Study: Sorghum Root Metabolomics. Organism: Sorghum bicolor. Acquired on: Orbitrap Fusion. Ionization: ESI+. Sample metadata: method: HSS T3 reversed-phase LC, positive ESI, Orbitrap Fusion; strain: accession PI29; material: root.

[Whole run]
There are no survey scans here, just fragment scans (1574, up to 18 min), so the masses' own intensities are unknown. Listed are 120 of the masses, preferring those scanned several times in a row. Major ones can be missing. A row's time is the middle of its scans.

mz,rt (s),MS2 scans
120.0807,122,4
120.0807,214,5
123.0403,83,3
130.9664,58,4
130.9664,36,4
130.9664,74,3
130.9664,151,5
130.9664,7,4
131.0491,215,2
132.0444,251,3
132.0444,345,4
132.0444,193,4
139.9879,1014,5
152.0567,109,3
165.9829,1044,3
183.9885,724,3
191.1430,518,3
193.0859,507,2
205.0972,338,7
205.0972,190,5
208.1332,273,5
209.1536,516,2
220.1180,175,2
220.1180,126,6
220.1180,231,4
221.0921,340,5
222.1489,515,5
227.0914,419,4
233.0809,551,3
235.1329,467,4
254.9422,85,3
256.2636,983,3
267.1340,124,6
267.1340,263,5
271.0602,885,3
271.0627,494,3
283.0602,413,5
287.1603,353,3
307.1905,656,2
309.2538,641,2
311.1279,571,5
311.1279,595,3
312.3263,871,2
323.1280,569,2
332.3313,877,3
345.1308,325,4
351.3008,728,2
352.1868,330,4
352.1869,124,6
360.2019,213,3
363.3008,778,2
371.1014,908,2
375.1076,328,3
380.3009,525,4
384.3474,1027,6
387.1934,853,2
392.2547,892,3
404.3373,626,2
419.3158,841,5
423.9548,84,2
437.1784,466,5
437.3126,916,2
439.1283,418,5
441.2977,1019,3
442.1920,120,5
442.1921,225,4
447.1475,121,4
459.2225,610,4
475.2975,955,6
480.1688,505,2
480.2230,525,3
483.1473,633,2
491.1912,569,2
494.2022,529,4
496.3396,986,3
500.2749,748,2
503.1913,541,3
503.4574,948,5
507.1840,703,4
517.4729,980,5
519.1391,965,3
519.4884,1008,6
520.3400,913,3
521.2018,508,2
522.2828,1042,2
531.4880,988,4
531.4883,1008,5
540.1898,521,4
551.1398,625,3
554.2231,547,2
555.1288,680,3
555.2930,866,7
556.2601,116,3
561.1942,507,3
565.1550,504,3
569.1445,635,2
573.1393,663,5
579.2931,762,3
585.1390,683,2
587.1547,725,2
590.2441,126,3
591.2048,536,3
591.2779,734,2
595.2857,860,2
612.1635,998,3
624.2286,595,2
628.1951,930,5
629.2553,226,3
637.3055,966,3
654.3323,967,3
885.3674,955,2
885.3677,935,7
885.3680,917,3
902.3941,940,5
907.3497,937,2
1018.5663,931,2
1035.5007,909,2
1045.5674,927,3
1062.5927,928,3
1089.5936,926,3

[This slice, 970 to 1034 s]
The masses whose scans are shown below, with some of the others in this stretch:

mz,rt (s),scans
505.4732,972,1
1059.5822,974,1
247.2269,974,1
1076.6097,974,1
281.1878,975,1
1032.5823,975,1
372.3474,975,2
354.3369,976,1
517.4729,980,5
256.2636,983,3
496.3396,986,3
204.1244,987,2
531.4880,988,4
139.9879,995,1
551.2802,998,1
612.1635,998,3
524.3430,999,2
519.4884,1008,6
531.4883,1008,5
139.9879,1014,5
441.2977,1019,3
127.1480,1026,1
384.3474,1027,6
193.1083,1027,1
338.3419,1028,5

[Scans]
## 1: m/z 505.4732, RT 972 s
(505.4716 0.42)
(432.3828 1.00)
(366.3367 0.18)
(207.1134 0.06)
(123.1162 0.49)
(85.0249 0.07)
Ion C32H61N2O2+, likely [M+H]+ of C32H60N2O2; structure open. Estimated probability 0.81.
Peak formulas, by exact mass: 123.1162: C9H15+ | 432.3828: C28H50NO2+ | 505.4716: precursor
Ranked candidates for C32H60N2O2 [M+H]+: 0.12 CCCCCCCCCCCCCCCCCCCC1CC(=O)N(C2CC(C)(C)NC(C)(C)C2)C1=O (in silico) | 0.03 CCCCCCCCCCCCCCCCCCC1CCC(=O)N(C2CC(C)(C)NC(C)(C)C2)C1=O (in silico) | 0.85 something else

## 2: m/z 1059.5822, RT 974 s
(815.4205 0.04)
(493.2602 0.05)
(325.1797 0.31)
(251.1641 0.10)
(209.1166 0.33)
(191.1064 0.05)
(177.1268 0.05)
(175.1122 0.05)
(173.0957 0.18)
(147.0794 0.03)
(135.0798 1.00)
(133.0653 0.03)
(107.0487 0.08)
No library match. No formula scored well. By mass alone: 135.0798 C9H11O+, 107.0487 C7H7O+.

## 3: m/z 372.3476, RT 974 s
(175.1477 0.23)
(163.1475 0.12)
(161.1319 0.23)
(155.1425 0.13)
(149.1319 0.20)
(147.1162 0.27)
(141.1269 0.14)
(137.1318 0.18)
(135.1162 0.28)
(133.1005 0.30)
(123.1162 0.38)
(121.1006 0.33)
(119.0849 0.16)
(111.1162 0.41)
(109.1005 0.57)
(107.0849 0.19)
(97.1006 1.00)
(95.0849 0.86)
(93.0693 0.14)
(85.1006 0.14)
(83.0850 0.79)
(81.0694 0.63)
Composition C22H46NO3+; not identified further. Estimated probability 1.00.
Peak formulas, by exact mass: 81.0694: C6H9+ | 83.0850: C6H11+ | 85.1006: C6H13+ | 93.0693: C7H9+ | 95.0849: C7H11+ | 97.1006: C7H13+ | 107.0849: C8H11+ | 109.1005: C8H13+ | 111.1162: C8H15+ | 119.0849: C9H11+ | 121.1006: C9H13+ | 123.1162: C9H15+ | 133.1005: C10H13+ | 135.1162: C10H15+ | 137.1318: C10H17+ | 141.1269: C9H17O+ | 147.1162: C11H15+ | 149.1319: C11H17+ | 155.1425: C10H19O+ | 161.1319: C12H17+ | 163.1475: C12H19+ | 175.1477: C13H19+

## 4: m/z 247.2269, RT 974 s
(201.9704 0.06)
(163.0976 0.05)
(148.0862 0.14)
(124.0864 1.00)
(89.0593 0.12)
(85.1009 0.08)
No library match. No formula scored well. By mass alone: 89.0593 C4H9O2+, 85.1009 C6H13+.

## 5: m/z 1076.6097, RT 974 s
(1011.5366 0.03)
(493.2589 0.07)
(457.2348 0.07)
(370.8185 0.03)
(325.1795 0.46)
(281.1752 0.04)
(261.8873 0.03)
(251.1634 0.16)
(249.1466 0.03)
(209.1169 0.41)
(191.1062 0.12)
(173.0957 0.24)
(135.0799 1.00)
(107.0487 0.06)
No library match. No formula scored well. By mass alone: 135.0799 C9H11O+, 107.0487 C7H7O+.

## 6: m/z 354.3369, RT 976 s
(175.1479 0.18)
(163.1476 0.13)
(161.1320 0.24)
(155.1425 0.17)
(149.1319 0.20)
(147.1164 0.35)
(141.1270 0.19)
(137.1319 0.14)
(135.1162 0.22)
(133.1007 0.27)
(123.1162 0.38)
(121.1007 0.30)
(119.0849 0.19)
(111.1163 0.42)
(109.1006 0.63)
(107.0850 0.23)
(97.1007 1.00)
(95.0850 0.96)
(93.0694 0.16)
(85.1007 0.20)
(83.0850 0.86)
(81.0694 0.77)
Composition C22H44NO2+; not identified further. Estimated probability 0.96.
Peak formulas, by exact mass: 81.0694: C6H9+ | 83.0850: C6H11+ | 85.1007: C6H13+ | 93.0694: C7H9+ | 95.0850: C7H11+ | 97.1007: C7H13+ | 107.0850: C8H11+ | 109.1006: C8H13+ | 111.1163: C8H15+ | 119.0849: C9H11+ | 121.1007: C9H13+ | 123.1162: C9H15+ | 133.1007: C10H13+ | 135.1162: C10H15+ | 137.1319: C10H17+ | 141.1270: C9H17O+ | 147.1164: C11H15+ | 149.1319: C11H17+ | 155.1425: C10H19O+ | 161.1320: C12H17+ | 163.1476: C12H19+ | 175.1479: C13H19+

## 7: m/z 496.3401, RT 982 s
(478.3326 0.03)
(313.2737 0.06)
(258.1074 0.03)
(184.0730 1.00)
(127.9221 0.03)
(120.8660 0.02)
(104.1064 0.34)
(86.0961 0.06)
Fragments are those of a lysophosphatidylcholine. Mass fits LPC 16:0, C24H50NO7P, as [M+H]+.
Peak formulas, by exact mass: 86.0961: C5H12N+ | 104.1064: C5H14NO+ | 184.0730: C5H15NO4P+

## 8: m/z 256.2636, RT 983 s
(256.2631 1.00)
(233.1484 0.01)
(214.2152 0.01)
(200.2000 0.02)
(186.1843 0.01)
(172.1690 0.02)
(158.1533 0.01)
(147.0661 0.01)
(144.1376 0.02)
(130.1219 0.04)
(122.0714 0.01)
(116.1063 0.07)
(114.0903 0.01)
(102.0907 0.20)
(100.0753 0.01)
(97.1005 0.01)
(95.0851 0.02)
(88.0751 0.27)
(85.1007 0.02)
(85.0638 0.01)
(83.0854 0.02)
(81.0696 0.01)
Level 3: C16H33NO | [M+H]+ | Palmitamide or isomer | CCCCCCCCCCCCCCCC(N)=O Shorthand FA 16:0 amide. Chain isomers are possible. (Lipids and lipid-like molecules / Fatty Acyls).
Peak formulas, by exact mass: 81.0696: C6H9+ | 83.0854: C6H11+ | 85.1007: C6H13+ | 88.0751: C4H10NO+ | 97.1005: C7H13+ | 100.0753: C5H10NO+ | 102.0907: C5H12NO+ | 116.1063: C6H14NO+ | 130.1219: C7H16NO+ | 144.1376: C8H18NO+ | 158.1533: C9H20NO+ | 172.1690: C10H22NO+ | 186.1843: C11H24NO+ | 256.2631: precursor

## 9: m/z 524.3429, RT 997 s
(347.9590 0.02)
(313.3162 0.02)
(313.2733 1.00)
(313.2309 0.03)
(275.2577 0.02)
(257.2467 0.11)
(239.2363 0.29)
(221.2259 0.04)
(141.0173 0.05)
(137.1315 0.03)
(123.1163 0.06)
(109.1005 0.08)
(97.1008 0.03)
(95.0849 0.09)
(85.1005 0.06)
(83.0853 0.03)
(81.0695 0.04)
Ion C25H50NO10+, likely [M+NH4]+ of C25H46O10; structure open. Estimated probability 0.98. Class: Fatty Acyls.
Peak formulas, by exact mass: 81.0695: C6H9+ | 85.1005: C6H13+ | 95.0849: C7H11+ | 109.1005: C8H13+ | 123.1163: C9H15+ | 141.0173: C6H5O4+ | 239.2363: C16H31O+ | 257.2467: C16H33O2+ | 313.2733: C19H37O3+
Ranked candidates for C25H46O10 [M+NH4]+: 0.15 CCCCCCCCCCCCCCCC(=O)OCC(O)COC1OC(C(=O)O)C(O)C(O)C1O (in silico) | 0.05 CCCCCCCCCCCCCCCC(=O)OCC(CO)OC1OC(C(=O)O)C(O)C(O)C1O (in silico) | 0.80 something else

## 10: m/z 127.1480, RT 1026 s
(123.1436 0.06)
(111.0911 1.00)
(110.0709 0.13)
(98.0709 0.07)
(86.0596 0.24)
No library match. No formula scored well.

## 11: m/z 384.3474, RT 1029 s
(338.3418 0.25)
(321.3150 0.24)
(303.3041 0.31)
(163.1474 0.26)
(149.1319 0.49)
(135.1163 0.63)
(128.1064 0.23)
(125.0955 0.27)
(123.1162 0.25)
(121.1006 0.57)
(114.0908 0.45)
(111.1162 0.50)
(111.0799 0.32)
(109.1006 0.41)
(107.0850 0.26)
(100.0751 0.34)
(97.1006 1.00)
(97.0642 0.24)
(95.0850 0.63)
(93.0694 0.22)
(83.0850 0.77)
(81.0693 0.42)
Ion C23H46NO3+, likely [M+H]+ of C23H45NO3; structure open. Estimated probability 0.97. Class: Fatty Acyls.
Peak formulas, by exact mass: 81.0693: C6H9+ | 83.0850: C6H11+ | 93.0694: C7H9+ | 95.0850: C7H11+ | 97.0642: C6H9O+ | 97.1006: C7H13+ | 100.0751: C5H10NO+ | 107.0850: C8H11+ | 109.1006: C8H13+ | 111.0799: C7H11O+ | 111.1162: C8H15+ | 114.0908: C6H12NO+ | 121.1006: C9H13+ | 123.1162: C9H15+ | 125.0955: C8H13O+ | 128.1064: C7H14NO+ | 135.1163: C10H15+ | 149.1319: C11H17+ | 163.1474: C12H19+ | 303.3041: C22H39+ | 321.3150: C22H41O+
Ranked candidates for C23H45NO3 [M+H]+: 0.13 23-amino-23-oxotricosanoic acid, NC(=O)CCCCCCCCCCCCCCCCCCCCCC(=O)O | 0.87 something else

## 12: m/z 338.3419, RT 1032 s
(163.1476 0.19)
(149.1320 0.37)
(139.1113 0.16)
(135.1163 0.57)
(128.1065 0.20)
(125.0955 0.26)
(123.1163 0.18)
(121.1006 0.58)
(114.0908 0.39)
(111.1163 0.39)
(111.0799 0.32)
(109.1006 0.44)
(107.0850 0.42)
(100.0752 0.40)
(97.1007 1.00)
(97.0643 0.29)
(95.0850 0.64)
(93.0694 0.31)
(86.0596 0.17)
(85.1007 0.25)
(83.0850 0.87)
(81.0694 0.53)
Composition C22H44NO+; not identified further. Estimated probability 1.00. Class: Fatty Acyls.
Peak formulas, by exact mass: 81.0694: C6H9+ | 83.0850: C6H11+ | 85.1007: C6H13+ | 86.0596: C4H8NO+ | 93.0694: C7H9+ | 95.0850: C7H11+ | 97.0643: C6H9O+ | 97.1007: C7H13+ | 100.0752: C5H10NO+ | 107.0850: C8H11+ | 109.1006: C8H13+ | 111.0799: C7H11O+ | 111.1163: C8H15+ | 114.0908: C6H12NO+ | 121.1006: C9H13+ | 123.1163: C9H15+ | 125.0955: C8H13O+ | 128.1065: C7H14NO+ | 135.1163: C10H15+ | 139.1113: C9H15O+ | 149.1320: C11H17+ | 163.1476: C12H19+

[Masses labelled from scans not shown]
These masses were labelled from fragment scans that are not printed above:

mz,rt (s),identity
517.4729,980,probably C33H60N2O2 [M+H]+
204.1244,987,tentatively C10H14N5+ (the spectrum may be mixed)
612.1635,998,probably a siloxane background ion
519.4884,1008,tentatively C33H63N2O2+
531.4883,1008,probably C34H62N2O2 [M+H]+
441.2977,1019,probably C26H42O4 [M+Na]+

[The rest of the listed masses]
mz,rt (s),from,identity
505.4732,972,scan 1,probably C32H60N2O2 [M+H]+
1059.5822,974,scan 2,no label
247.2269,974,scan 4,no label
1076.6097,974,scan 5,no label
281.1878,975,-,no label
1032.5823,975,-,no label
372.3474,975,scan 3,C22H46NO3+
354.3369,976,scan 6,C22H44NO2+
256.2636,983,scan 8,"tentatively Palmitamide or an isomer, C16H33NO [M+H]+, usually a lab contaminant"
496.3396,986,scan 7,"LPC 16:0, C24H50NO7P [M+H]+"
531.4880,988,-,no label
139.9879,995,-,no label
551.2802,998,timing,probably [M+2Na-H]+ of the molecule that gives 524.3430 (C25H46O10)
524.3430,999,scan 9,probably C25H46O10 [M+NH4]+
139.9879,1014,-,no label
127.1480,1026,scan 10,no label
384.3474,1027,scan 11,probably C23H45NO3 [M+H]+
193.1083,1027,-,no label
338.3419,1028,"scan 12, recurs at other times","C22H44NO+ (perhaps background, or a peak's tail)"

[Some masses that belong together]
- At 999 s, 2 masses probably come from one molecule, C25H46O10: 524.3430 [M+NH4]+ and 551.2802 [M+2Na-H]+.